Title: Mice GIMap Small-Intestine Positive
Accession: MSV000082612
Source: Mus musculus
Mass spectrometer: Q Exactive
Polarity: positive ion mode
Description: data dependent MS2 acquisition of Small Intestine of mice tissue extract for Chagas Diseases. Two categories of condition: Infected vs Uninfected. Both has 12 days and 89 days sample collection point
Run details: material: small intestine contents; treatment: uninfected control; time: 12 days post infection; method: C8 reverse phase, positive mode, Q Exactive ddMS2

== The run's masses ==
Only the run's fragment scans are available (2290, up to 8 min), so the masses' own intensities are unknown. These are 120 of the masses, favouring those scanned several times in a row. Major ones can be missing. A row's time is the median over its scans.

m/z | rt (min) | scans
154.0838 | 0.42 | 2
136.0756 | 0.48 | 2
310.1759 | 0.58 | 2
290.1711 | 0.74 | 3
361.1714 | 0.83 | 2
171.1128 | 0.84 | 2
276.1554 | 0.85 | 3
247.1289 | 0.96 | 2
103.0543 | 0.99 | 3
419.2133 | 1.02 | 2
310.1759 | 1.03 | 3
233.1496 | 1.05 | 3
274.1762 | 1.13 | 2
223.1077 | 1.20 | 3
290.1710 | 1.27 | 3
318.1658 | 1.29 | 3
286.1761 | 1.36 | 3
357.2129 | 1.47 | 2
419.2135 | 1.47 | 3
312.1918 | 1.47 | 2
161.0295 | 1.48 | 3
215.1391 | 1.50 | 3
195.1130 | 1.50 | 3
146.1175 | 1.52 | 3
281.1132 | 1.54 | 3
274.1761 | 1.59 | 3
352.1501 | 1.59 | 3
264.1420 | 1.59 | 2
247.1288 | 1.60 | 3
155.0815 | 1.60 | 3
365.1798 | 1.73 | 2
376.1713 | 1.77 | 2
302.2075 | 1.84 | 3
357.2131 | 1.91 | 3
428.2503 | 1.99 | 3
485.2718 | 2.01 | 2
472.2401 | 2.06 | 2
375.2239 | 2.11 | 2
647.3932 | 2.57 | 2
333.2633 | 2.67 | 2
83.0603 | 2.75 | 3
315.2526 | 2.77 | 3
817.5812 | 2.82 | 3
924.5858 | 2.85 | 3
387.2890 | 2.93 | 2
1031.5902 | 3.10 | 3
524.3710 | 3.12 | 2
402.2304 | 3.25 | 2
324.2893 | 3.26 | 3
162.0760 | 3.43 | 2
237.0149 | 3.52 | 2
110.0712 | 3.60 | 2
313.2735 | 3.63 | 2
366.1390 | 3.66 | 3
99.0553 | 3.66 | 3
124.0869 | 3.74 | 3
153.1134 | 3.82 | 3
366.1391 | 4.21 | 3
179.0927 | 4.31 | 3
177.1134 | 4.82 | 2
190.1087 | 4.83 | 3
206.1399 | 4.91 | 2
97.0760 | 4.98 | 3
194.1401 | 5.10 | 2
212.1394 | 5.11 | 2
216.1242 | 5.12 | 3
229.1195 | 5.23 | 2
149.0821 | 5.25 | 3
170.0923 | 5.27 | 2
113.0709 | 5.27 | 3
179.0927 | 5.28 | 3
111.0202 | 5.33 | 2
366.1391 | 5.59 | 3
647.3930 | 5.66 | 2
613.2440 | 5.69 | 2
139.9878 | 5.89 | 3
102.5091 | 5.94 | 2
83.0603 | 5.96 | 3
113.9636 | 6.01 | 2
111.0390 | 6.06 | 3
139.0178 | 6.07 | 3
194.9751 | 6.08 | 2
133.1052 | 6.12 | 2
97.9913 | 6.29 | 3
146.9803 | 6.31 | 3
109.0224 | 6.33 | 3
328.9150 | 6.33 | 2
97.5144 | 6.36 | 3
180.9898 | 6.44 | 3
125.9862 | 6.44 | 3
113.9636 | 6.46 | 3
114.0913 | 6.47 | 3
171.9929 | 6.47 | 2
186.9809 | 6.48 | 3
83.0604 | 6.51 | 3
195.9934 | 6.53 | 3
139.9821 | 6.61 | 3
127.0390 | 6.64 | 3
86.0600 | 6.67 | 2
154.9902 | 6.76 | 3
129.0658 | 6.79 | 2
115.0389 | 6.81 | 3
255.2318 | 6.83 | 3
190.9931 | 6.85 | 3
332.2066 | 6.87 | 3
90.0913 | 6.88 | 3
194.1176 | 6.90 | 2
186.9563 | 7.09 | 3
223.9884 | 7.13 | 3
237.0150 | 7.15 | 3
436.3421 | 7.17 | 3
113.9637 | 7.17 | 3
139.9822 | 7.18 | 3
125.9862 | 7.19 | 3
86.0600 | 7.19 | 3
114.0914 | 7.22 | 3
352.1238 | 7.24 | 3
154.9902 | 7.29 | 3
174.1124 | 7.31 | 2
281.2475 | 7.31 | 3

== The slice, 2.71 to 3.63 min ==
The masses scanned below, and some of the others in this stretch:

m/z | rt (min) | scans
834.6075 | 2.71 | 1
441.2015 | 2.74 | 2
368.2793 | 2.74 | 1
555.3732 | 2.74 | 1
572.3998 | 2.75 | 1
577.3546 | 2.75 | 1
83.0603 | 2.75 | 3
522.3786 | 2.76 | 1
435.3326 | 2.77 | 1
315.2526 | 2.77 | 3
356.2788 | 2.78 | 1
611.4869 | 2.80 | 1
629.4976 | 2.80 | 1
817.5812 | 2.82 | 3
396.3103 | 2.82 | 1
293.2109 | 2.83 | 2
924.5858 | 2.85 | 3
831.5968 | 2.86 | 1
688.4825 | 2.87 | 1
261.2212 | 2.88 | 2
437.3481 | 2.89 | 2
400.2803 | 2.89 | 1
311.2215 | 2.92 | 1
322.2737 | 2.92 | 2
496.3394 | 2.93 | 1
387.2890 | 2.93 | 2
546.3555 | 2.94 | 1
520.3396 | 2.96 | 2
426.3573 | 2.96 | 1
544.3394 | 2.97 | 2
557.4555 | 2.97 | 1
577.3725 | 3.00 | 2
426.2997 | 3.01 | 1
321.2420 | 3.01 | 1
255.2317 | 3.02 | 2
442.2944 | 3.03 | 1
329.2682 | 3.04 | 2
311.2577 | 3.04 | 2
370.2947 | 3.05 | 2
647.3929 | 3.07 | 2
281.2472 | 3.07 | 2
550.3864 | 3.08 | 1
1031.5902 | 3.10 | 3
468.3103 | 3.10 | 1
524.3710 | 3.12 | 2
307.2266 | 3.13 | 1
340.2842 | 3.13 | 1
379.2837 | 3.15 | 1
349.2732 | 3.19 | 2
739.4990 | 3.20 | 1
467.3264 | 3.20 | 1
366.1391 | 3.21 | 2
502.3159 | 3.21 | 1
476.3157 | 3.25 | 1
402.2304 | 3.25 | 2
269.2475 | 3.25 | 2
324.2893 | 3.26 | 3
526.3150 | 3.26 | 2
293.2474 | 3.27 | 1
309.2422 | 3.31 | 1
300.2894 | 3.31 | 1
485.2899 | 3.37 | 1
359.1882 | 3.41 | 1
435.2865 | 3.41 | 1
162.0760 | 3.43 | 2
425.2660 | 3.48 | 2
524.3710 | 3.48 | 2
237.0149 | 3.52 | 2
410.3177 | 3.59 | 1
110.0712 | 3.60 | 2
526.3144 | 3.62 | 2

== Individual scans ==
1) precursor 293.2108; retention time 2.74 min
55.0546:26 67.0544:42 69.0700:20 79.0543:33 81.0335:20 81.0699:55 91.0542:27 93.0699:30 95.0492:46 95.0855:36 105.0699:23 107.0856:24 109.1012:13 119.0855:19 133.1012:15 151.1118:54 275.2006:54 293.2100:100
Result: C18H30O4, seen as [M+H-H2O]+: FA 18:3;O2. The places of the oxygens and of any double bond are not determined. Class: fatty acid.
Fragment ions: 293.2100: C18H29O3+ (precursor); 275.2006: C18H27O2+ (loss of H2O); 151.1118: C10H15O+ (loss of C8H14O2); 133.1012: C10H13+ (loss of C8H16O3); 119.0855: C9H11+ (loss of C9H18O3); 109.1012: C8H13+ (loss of C10H16O3); 107.0856: C8H11+ (loss of C10H18O3); 105.0699: C8H9+ (loss of C10H20O3); 95.0855: C7H11+ (loss of C11H18O3); 95.0492: C6H7O+ (loss of C12H22O2); 93.0699: C7H9+; 91.0542: C7H7+; 81.0699: C6H9+; 81.0335: C5H5O+; 79.0543: C6H7+; 69.0700: C5H9+; 67.0544: C5H7+; 55.0546: C4H7+

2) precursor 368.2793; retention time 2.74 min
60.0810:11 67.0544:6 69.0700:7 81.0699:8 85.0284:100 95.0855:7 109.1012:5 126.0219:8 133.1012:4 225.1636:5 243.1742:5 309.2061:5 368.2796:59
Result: Lipid: CAR 14:2 (C21H37NO4, [M+H]+).
Fragment ions: 368.2796: C21H38NO4+ (precursor); 309.2061: C18H29O4+ (loss of C3H9N); 133.1012: C10H13+; 109.1012: C8H13+; 95.0855: C7H11+; 85.0284: C4H5O2+; 81.0699: C6H9+; 69.0700: C5H9+; 67.0544: C5H7+; 60.0810: C3H10N+

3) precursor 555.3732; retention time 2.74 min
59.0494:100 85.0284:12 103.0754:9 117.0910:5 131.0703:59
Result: Composition C27H55O11+; not identified further.
Fragment ions: 131.0703: C6H11O3+; 117.0910: C6H13O2+; 103.0754: C5H11O2+; 85.0284: C4H5O2+; 59.0494: C3H7O+

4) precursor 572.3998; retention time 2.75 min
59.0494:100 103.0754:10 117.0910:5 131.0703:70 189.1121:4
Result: C27H58NO11+; most likely C27H54O11 as [M+NH4]+. No structure assigned.
Ranked candidates for C27H54O11 [M+NH4]+: CC(O)COC(C)COC(C)COC(C)COC(C)COC(C)COC(C)COC(C)COC(C)C(=O)O (in silico) (0.10); CC(O)COC(C)COC(C)COC(C)C(=O)OC(C)COC(C)COC(C)COC(C)COC(C)CO (0.08); CC(O)COC(C)COC(C)COC(C)COC(C)COC(C)COC(C)COC(C)COCCC(=O)O (0.07); something else (0.75)
Fragment ions: 189.1121: C9H17O4+; 131.0703: C6H11O3+; 117.0910: C6H13O2+; 103.0754: C5H11O2+; 59.0494: C3H7O+

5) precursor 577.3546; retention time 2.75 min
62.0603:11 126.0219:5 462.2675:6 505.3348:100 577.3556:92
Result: Appears at about the same time as scan 4, and the two masses fit one molecule, C27H54O11, as [M+NH4]+ there and [M+Na]+ here. So this ion is probably C27H54NaO11+.
Fragment ions: 577.3556: C27H54NaO11+ (precursor); 505.3348: C24H50NaO9+ (loss of C3H4O2)

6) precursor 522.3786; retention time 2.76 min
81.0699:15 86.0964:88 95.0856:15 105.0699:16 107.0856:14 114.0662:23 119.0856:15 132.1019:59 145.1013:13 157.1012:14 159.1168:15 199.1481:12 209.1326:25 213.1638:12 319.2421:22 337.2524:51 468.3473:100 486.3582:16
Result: Leucocholic acid, CC(C)CC(NC(=O)CCC(C)C1CCC2C3C(O)CC4CC(O)CCC4(C)C3CC(O)C12C)C(=O)O or a close isomer (C30H51NO6, [M+H]+). Class: Steroids and steroid derivatives.
Fragment ions: 486.3582: C30H48NO4+ (loss of 2 H2O); 468.3473: C30H46NO3+ (loss of 3 H2O); 213.1638: C16H21+; 209.1326: C16H17+; 199.1481: C15H19+; 159.1168: C12H15+; 157.1012: C12H13+; 145.1013: C11H13+; 132.1019: C6H14NO2+; 119.0856: C9H11+; 107.0856: C8H11+; 105.0699: C8H9+; 95.0856: C7H11+; 86.0964: C5H12N+; 81.0699: C6H9+

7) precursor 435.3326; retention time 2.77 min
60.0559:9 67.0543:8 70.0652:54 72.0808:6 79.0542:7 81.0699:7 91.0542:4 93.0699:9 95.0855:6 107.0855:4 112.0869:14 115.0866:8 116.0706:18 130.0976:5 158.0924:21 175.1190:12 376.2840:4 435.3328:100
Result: C24H43N4O3+; most likely C24H42N4O3 as [M+H]+. No structure assigned. Class: Carboxylic acids and derivatives.
Fragment ions: 435.3328: C24H43N4O3+ (precursor); 376.2840: C23H38NO3+ (loss of CH5N3); 175.1190: C6H15N4O2+; 158.0924: C6H12N3O2+; 130.0976: C5H12N3O+; 116.0706: C5H10NO2+; 115.0866: C5H11N2O+; 112.0869: C5H10N3+; 107.0855: C8H11+; 95.0855: C7H11+; 93.0699: C7H9+; 91.0542: C7H7+; 81.0699: C6H9+; 79.0542: C6H7+; 72.0808: C4H10N+; 70.0652: C4H8N+; 67.0543: C5H7+

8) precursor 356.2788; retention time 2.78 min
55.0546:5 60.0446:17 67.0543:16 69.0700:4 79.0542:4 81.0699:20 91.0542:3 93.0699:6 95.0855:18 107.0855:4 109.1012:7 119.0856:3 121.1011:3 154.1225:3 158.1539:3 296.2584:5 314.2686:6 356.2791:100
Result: C20H38NO4+; most likely C20H37NO4 as [M+H]+. No structure assigned.
Fragment ions: 356.2791: C20H38NO4+ (precursor); 314.2686: C18H36NO3+ (loss of C2H2O); 296.2584: C18H34NO2+ (loss of C2H4O2); 158.1539: C9H20NO+ (loss of C11H18O3); 154.1225: C9H16NO+; 121.1011: C9H13+; 119.0856: C9H11+; 109.1012: C8H13+; 107.0855: C8H11+; 95.0855: C7H11+; 93.0699: C7H9+; 91.0542: C7H7+; 81.0699: C6H9+; 79.0542: C6H7+; 69.0700: C5H9+; 67.0543: C5H7+; 60.0446: C2H6NO+; 55.0546: C4H7+

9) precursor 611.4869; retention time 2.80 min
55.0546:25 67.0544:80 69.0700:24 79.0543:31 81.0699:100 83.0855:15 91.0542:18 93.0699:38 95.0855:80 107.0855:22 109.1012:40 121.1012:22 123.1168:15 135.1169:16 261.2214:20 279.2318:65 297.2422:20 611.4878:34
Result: Best ion formula, uncertain: C36H67O7+.
Ranked candidates for C36H68O8 [M+H-H2O]+: CCCCCC=CCC(O)C(O)CCCCCCCC(=O)OC(CCCCCCCC(=O)O)C(O)CCCCCCCCO (in silico) (0.07); CCCCCC=CCC(O)C(O)CCCCCCCC(=O)OC(CCCCCCCC(=O)O)C(O)CC(O)CCCCCC (in silico) (0.06); something else (0.87)
Fragment ions: 611.4878: C36H67O7+ (precursor); 297.2422: C18H33O3+; 279.2318: C18H31O2+; 261.2214: C18H29O+; 135.1169: C10H15+; 123.1168: C9H15+; 121.1012: C9H13+; 109.1012: C8H13+; 107.0855: C8H11+; 95.0855: C7H11+; 93.0699: C7H9+; 91.0542: C7H7+; 83.0855: C6H11+; 81.0699: C6H9+; 79.0543: C6H7+; 69.0700: C5H9+; 67.0544: C5H7+; 55.0546: C4H7+

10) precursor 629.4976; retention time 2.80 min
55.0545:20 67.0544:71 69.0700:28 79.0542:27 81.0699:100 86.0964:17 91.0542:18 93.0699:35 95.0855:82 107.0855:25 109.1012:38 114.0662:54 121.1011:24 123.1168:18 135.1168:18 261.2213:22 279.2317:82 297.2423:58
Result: C36H69O8+ fits the precursor's mass; [M+H]+ of C36H68O8. Structure not assigned.
Fragment ions: 297.2423: C18H33O3+; 279.2317: C18H31O2+; 261.2213: C18H29O+; 135.1168: C10H15+; 123.1168: C9H15+; 121.1011: C9H13+; 109.1012: C8H13+; 107.0855: C8H11+; 95.0855: C7H11+; 93.0699: C7H9+; 91.0542: C7H7+; 81.0699: C6H9+; 79.0542: C6H7+; 69.0700: C5H9+; 67.0544: C5H7+; 55.0545: C4H7+

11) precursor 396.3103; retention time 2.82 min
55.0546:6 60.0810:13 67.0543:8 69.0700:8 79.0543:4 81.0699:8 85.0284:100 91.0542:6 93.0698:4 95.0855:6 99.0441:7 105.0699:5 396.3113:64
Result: Composition C23H42NO4+; not identified further. Class: Fatty Acyls.
Fragment ions: 396.3113: C23H42NO4+ (precursor); 105.0699: C8H9+; 99.0441: C5H7O2+; 95.0855: C7H11+; 93.0698: C7H9+; 91.0542: C7H7+; 85.0284: C4H5O2+; 81.0699: C6H9+; 79.0543: C6H7+; 69.0700: C5H9+; 67.0543: C5H7+; 60.0810: C3H10N+; 55.0546: C4H7+

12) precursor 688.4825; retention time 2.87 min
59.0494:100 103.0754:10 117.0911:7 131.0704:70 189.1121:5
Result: C33H70NO13+; most likely C33H66O13 as [M+NH4]+. No structure assigned. Class: Organooxygen compounds.
Ranked candidates for C33H66O13 [M+NH4]+: CC(O)COC(C)COC(C)COC(C)COC(C)COC(C)COC(C)COC(C)COC(C)COC(C)COC(C)C(=O)O (in silico) (0.10); CC(O)COC(C)COC(C)COC(C)COC(C)COC(C)COC(C)COC(C)COC(C)COC(C)COCCC(=O)O (0.08); something else (0.82)
Fragment ions: 189.1121: C9H17O4+; 131.0704: C6H11O3+; 117.0911: C6H13O2+; 103.0754: C5H11O2+; 59.0494: C3H7O+

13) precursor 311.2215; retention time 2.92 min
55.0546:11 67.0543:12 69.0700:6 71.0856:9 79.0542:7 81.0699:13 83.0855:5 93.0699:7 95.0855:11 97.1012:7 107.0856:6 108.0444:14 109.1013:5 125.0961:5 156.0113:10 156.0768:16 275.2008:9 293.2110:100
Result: Composition C18H31O4+; not identified further.
Fragment ions: 293.2110: C18H29O3+ (loss of H2O); 275.2008: C18H27O2+ (loss of 2 H2O); 125.0961: C8H13O+ (loss of C10H18O3); 109.1013: C8H13+; 107.0856: C8H11+; 97.1012: C7H13+; 95.0855: C7H11+; 93.0699: C7H9+; 83.0855: C6H11+; 81.0699: C6H9+; 79.0542: C6H7+; 71.0856: C5H11+; 69.0700: C5H9+; 67.0543: C5H7+; 55.0546: C4H7+

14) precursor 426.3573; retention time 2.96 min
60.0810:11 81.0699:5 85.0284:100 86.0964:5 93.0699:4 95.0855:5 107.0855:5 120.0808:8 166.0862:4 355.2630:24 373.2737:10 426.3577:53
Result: CAR 18:1, C25H47NO4, [M+H]+; acylcarnitine by its class-specific fragments. Double-bond position and branching are not determined.
Fragment ions: 426.3577: C25H48NO4+ (precursor); 166.0862: C9H12NO2+; 120.0808: C8H10N+; 107.0855: C8H11+; 95.0855: C7H11+; 93.0699: C7H9+; 86.0964: C5H12N+; 85.0284: C4H5O2+; 81.0699: C6H9+; 60.0810: C3H10N+

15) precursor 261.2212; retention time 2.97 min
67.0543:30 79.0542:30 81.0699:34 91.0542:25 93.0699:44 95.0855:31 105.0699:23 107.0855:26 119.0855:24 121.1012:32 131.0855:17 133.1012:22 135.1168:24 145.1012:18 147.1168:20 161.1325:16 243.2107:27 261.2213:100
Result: Formula only (level 4): ion C18H29O+; adduct uncertain.
Fragment ions: 261.2213: C18H29O+ (precursor); 243.2107: C18H27+ (loss of H2O); 161.1325: C12H17+ (loss of C6H12O); 147.1168: C11H15+ (loss of C7H14O); 145.1012: C11H13+ (loss of C7H16O); 135.1168: C10H15+ (loss of C8H14O); 133.1012: C10H13+ (loss of C8H16O); 131.0855: C10H11+ (loss of C8H18O); 121.1012: C9H13+ (loss of C9H16O); 119.0855: C9H11+ (loss of C9H18O); 107.0855: C8H11+ (loss of C10H18O); 105.0699: C8H9+ (loss of C10H20O); 95.0855: C7H11+ (loss of C11H18O); 93.0699: C7H9+ (loss of C11H20O); 91.0542: C7H7+ (loss of C11H22O); 81.0699: C6H9+ (loss of C12H20O); 79.0542: C6H7+ (loss of C12H22O); 67.0543: C5H7+ (loss of C13H22O)

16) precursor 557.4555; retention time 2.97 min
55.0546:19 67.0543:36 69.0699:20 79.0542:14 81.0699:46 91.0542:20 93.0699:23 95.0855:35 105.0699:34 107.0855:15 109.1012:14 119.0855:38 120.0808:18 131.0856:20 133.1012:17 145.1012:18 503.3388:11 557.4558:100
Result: Precursor ion composition C36H61O4+; no structure assigned.
Fragment ions: 557.4558: C36H61O4+ (precursor); 145.1012: C11H13+; 133.1012: C10H13+; 131.0856: C10H11+; 119.0855: C9H11+; 109.1012: C8H13+; 107.0855: C8H11+; 105.0699: C8H9+; 95.0855: C7H11+; 93.0699: C7H9+; 91.0542: C7H7+; 81.0699: C6H9+; 79.0542: C6H7+; 69.0699: C5H9+; 67.0543: C5H7+; 55.0546: C4H7+

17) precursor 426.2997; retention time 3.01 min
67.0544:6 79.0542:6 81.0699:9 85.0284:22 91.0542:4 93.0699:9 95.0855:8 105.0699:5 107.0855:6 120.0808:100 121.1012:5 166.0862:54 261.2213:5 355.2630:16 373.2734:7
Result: FA 18:3 amide of phenylalanine, C27H39NO3, [M+H]+ (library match). Double-bond position and branching are not determined.
Fragment ions: 261.2213: C18H29O+ (loss of C9H11NO2); 166.0862: C9H12NO2+; 121.1012: C9H13+; 120.0808: C8H10N+; 107.0855: C8H11+; 105.0699: C8H9+; 95.0855: C7H11+; 93.0699: C7H9+; 91.0542: C7H7+; 85.0284: C4H5O2+; 81.0699: C6H9+; 79.0542: C6H7+; 67.0544: C5H7+

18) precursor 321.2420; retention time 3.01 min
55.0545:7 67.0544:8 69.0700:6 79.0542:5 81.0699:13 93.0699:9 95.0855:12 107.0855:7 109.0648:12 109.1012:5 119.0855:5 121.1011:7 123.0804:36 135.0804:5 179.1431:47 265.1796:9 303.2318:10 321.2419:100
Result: Composition C20H33O3+; not identified further.
Fragment ions: 321.2419: C20H33O3+ (precursor); 303.2318: C20H31O2+ (loss of H2O); 265.1796: C16H25O3+ (loss of C4H8); 179.1431: C12H19O+ (loss of C8H14O2); 135.0804: C9H11O+ (loss of C11H22O2); 123.0804: C8H11O+ (loss of C12H22O2); 121.1011: C9H13+; 119.0855: C9H11+; 109.1012: C8H13+; 109.0648: C7H9O+; 107.0855: C8H11+; 95.0855: C7H11+; 93.0699: C7H9+; 81.0699: C6H9+; 79.0542: C6H7+; 69.0700: C5H9+; 67.0544: C5H7+; 55.0545: C4H7+

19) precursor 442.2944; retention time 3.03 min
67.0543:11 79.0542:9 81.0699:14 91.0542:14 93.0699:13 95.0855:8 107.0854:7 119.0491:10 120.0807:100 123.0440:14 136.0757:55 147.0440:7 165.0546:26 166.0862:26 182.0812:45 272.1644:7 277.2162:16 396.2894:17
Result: [M+H]+ of C27H39NO4. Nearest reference: FA 18:3 amide of tyrosine; the fit is partial. Double-bond position and branching are not determined. (N-acyl amide).
Fragment ions: 396.2894: C26H38NO2+ (loss of CH2O2); 277.2162: C18H29O2+ (loss of C9H11NO2); 182.0812: C9H12NO3+; 166.0862: C9H12NO2+; 165.0546: C9H9O3+; 147.0440: C9H7O2+; 136.0757: C8H10NO+; 123.0440: C7H7O2+; 120.0807: C8H10N+; 119.0491: C8H7O+; 107.0854: C8H11+; 95.0855: C7H11+; 93.0699: C7H9+; 91.0542: C7H7+; 81.0699: C6H9+; 79.0542: C6H7+

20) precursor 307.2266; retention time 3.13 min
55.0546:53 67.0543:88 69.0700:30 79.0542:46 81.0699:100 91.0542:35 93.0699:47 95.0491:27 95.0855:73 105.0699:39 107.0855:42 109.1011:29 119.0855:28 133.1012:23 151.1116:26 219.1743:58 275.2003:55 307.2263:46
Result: Composition C19H31O3+; not identified further.
Ranked candidates for C19H30O3 [M+H]+: CCC=CCC1C(=O)C=CC1CCCCCCCC(=O)OC (0.10); something else (0.90)
Fragment ions: 307.2263: C19H31O3+ (precursor); 275.2003: C18H27O2+ (loss of CH4O); 219.1743: C15H23O+ (loss of C4H8O2); 151.1116: C10H15O+ (loss of C9H16O2); 133.1012: C10H13+ (loss of C9H18O3); 119.0855: C9H11+ (loss of C10H20O3); 109.1011: C8H13+ (loss of C11H18O3); 107.0855: C8H11+; 105.0699: C8H9+; 95.0855: C7H11+; 95.0491: C6H7O+; 93.0699: C7H9+; 91.0542: C7H7+; 81.0699: C6H9+; 79.0542: C6H7+; 69.0700: C5H9+; 67.0543: C5H7+; 55.0546: C4H7+

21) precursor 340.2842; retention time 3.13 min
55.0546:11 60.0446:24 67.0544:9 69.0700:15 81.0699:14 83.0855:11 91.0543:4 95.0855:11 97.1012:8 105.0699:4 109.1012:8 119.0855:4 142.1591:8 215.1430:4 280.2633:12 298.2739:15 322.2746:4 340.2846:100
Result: C20H38NO3+; most likely C20H37NO3 as [M+H]+. No structure assigned.
Fragment ions: 340.2846: C20H38NO3+ (precursor); 322.2746: C20H36NO2+ (loss of H2O); 298.2739: C18H36NO2+ (loss of C2H2O); 280.2633: C18H34NO+ (loss of C2H4O2); 142.1591: C9H20N+ (loss of C11H18O3); 119.0855: C9H11+; 109.1012: C8H13+; 105.0699: C8H9+; 97.1012: C7H13+; 95.0855: C7H11+; 91.0543: C7H7+; 83.0855: C6H11+; 81.0699: C6H9+; 69.0700: C5H9+; 67.0544: C5H7+; 60.0446: C2H6NO+; 55.0546: C4H7+

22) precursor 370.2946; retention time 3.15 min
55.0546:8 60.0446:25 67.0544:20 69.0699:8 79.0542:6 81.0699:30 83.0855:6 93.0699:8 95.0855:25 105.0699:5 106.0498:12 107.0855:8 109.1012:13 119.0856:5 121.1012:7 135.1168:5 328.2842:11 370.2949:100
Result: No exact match. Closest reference: FA 18:3 amide of serine ([M+H]+ 366.2639), shifted by +4.0313 (+H4). Likely C21H39NO4, observed as [M+H]+. The scaffold is a hypothesis.
Fragment ions: 370.2949: C21H40NO4+ (precursor); 135.1168: C10H15+; 121.1012: C9H13+; 119.0856: C9H11+; 109.1012: C8H13+; 107.0855: C8H11+; 106.0498: C3H8NO3+; 105.0699: C8H9+; 95.0855: C7H11+; 93.0699: C7H9+; 83.0855: C6H11+; 81.0699: C6H9+; 79.0542: C6H7+; 69.0699: C5H9+; 67.0544: C5H7+; 60.0446: C2H6NO+; 55.0546: C4H7+

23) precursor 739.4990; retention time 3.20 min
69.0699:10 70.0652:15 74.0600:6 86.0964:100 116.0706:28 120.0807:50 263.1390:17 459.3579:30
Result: C42H67N4O7+; most likely C42H66N4O7 as [M+H]+. No structure assigned. Class: Carboxylic acids and derivatives.
Ranked candidates for C42H66N4O7 [M+H]+: CCCCCC=CCC=CCCCCCCCC(=O)NC(C(=O)NC(C(=O)NC(Cc1ccccc1)C(=O)N1CCCC1C(=O)O)C(C)CC)C(C)O (in silico) (0.18); something else (0.82)
Fragment ions: 459.3579: C28H47N2O3+; 263.1390: C14H19N2O3+; 120.0807: C8H10N+; 116.0706: C5H10NO2+; 86.0964: C5H12N+; 74.0600: C3H8NO+; 70.0652: C4H8N+; 69.0699: C5H9+

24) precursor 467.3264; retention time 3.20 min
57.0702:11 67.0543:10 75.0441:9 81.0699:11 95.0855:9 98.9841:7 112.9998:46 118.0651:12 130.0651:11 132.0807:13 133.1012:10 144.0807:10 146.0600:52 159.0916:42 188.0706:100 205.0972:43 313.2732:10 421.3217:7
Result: C29H43N2O3+; most likely C29H42N2O3 as [M+H]+. No structure assigned.
Fragment ions: 421.3217: C28H41N2O+ (loss of CH2O2); 313.2732: C19H37O3+ (loss of C10H6N2); 205.0972: C11H13N2O2+; 188.0706: C11H10NO2+; 159.0916: C10H11N2+; 146.0600: C9H8NO+; 144.0807: C10H10N+; 133.1012: C10H13+; 132.0807: C9H10N+; 130.0651: C9H8N+; 118.0651: C8H8N+; 95.0855: C7H11+; 81.0699: C6H9+; 75.0441: C3H7O2+; 67.0543: C5H7+; 57.0702: C4H9+

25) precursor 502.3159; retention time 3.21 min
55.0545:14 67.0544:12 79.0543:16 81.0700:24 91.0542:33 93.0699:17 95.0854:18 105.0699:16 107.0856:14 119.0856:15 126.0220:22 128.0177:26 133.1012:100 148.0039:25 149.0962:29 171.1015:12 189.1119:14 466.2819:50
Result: Composition C29H44NO6+; not identified further.
Fragment ions: 189.1119: C9H17O4+; 171.1015: C9H15O3+; 149.0962: C10H13O+; 133.1012: C10H13+; 119.0856: C9H11+; 107.0856: C8H11+; 105.0699: C8H9+; 95.0854: C7H11+; 93.0699: C7H9+; 91.0542: C7H7+; 81.0700: C6H9+; 79.0543: C6H7+; 67.0544: C5H7+; 55.0545: C4H7+

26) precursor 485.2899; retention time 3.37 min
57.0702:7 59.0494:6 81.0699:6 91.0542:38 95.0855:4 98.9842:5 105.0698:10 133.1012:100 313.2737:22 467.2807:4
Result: Composition C29H41O6+; not identified further. Class: Benzene and substituted derivatives.
Fragment ions: 467.2807: C29H39O5+ (loss of H2O); 133.1012: C10H13+; 105.0698: C8H9+; 95.0855: C7H11+; 91.0542: C7H7+; 81.0699: C6H9+; 59.0494: C3H7O+; 57.0702: C4H9+

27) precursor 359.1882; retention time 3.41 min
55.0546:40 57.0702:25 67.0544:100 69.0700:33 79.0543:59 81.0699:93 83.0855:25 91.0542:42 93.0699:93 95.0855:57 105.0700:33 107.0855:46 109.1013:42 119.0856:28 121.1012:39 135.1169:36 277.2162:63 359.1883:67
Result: Low-mass fragments fit 135.1169 C10H15+, 121.1012 C9H13+, 119.0856 C9H11+, 109.1013 C8H13+, 107.0855 C8H11+, 105.0700 C8H9+, 95.0855 C7H11+, 93.0699 C7H9+, 91.0542 C7H7+, 83.0855 C6H11+, 81.0699 C6H9+, 79.0543 C6H7+, 69.0700 C5H9+, 67.0544 C5H7+, 57.0702 C4H9+, 55.0546 C4H7+. Candidate ion formulas, none certain: C18H31O5S+ 0.41; C21H28ClN2O+ 0.20.

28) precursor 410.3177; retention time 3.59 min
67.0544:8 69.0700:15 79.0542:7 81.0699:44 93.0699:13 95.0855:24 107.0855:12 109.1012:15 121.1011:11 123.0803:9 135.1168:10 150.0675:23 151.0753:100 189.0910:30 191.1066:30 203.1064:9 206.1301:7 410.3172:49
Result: The ion is best explained as C28H42O2+.
Fragment ions: 410.3172: C28H42O2+ (precursor); 203.1064: C13H15O2+; 191.1066: C12H15O2+; 189.0910: C12H13O2+; 151.0753: C9H11O2+; 150.0675: C9H10O2+•; 135.1168: C10H15+; 123.0803: C8H11O+; 121.1011: C9H13+; 109.1012: C8H13+; 107.0855: C8H11+; 95.0855: C7H11+; 93.0699: C7H9+; 81.0699: C6H9+; 79.0542: C6H7+; 69.0700: C5H9+; 67.0544: C5H7+

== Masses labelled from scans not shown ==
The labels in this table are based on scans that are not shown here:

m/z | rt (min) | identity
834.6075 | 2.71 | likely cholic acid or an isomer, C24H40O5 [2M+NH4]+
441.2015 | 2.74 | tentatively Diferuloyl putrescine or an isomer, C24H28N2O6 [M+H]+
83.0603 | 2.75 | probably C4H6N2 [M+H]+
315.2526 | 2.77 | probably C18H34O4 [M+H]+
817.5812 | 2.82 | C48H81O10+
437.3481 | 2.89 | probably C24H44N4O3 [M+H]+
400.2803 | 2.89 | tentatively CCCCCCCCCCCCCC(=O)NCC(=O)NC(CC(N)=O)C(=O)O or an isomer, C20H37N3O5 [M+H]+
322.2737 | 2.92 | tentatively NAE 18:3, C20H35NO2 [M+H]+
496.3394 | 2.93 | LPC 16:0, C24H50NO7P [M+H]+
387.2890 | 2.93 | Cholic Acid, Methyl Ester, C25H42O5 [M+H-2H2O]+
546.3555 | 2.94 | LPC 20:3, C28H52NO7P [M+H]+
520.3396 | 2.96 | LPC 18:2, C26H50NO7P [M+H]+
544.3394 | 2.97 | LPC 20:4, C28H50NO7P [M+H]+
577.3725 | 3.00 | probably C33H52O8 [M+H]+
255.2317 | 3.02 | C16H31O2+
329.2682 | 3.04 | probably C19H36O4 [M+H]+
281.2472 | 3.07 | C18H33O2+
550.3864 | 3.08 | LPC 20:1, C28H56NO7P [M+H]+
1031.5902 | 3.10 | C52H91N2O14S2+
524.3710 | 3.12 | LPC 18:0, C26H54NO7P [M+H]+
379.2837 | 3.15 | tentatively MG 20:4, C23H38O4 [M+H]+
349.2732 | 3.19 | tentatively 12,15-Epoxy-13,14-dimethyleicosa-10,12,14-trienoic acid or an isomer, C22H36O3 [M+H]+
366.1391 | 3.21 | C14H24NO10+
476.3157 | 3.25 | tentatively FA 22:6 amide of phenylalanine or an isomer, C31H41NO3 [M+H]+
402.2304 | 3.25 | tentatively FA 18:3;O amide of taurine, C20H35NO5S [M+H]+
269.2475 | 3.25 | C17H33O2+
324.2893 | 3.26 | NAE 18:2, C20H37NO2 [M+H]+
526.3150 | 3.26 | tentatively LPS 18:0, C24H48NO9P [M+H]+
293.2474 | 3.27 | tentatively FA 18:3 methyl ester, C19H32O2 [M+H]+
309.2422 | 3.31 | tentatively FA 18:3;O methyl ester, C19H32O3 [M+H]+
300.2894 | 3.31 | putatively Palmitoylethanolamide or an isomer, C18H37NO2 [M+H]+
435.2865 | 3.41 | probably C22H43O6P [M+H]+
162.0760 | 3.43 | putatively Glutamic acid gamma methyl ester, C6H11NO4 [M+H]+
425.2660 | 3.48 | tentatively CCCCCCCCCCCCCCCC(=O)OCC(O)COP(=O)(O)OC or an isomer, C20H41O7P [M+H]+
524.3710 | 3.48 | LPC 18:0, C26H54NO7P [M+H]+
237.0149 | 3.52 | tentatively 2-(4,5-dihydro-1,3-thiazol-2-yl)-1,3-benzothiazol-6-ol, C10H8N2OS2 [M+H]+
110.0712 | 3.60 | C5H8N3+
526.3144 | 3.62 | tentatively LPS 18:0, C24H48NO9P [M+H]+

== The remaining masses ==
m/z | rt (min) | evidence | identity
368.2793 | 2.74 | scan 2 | CAR 14:2, C21H37NO4 [M+H]+
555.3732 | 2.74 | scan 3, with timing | probably [M+H]+ of the molecule that gives 572.3998 (C27H54O11)
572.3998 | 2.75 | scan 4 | probably C27H54O11 [M+NH4]+
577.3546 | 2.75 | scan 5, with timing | probably [M+Na]+ of the molecule that gives 572.3998 (C27H54O11)
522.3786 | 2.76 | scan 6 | Leucocholic acid or an isomer, C30H51NO6 [M+H]+
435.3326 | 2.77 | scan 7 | probably C24H42N4O3 [M+H]+
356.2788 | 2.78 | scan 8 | probably C20H37NO4 [M+H]+
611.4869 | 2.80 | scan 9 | tentatively C36H67O7+
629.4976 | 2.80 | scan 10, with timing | probably [2M+H]+ of the molecule that gives 315.2526 (C18H34O4)
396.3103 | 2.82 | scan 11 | C23H42NO4+
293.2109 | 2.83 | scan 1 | putatively FA 18:3;O2, C18H30O4 [M+H-H2O]+
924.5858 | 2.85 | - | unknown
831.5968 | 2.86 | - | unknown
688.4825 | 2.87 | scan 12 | probably C33H66O13 [M+NH4]+
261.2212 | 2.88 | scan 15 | C18H29O+
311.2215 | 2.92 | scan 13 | C18H31O4+
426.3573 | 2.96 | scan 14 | CAR 18:1, C25H47NO4 [M+H]+
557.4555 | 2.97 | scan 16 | C36H61O4+
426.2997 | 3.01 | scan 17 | putatively FA 18:3 amide of phenylalanine, C27H39NO3 [M+H]+
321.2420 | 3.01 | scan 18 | C20H33O3+
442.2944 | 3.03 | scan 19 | tentatively FA 18:3 amide of tyrosine or an isomer, C27H39NO4 [M+H]+
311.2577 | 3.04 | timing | probably [M+H-H2O]+ of the molecule that gives 329.2682 (C19H36O4)
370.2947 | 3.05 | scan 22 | probably C21H39NO4 [M+H]+
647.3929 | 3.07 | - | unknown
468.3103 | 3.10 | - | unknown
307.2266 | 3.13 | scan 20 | C19H31O3+
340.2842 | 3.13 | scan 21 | probably C20H37NO3 [M+H]+
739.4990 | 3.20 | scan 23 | probably C42H66N4O7 [M+H]+
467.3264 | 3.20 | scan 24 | probably C29H42N2O3 [M+H]+
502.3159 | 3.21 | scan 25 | C29H44NO6+
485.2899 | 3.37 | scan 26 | C29H41O6+
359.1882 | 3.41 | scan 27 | unknown
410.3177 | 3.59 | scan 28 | C28H42O2+

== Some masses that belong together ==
- At 2.75 min, 3 masses probably come from one molecule, C27H54O11: 572.3998 [M+NH4]+, 555.3732 [M+H]+ and 577.3546 [M+Na]+.
- At 2.77 min, 2 masses probably come from one molecule, C18H34O4: 315.2526 [M+H]+ and 629.4976 [2M+H]+.
- At 3.04 min, 2 masses probably come from one molecule, C19H36O4: 329.2682 [M+H]+ and 311.2577 [M+H-H2O]+.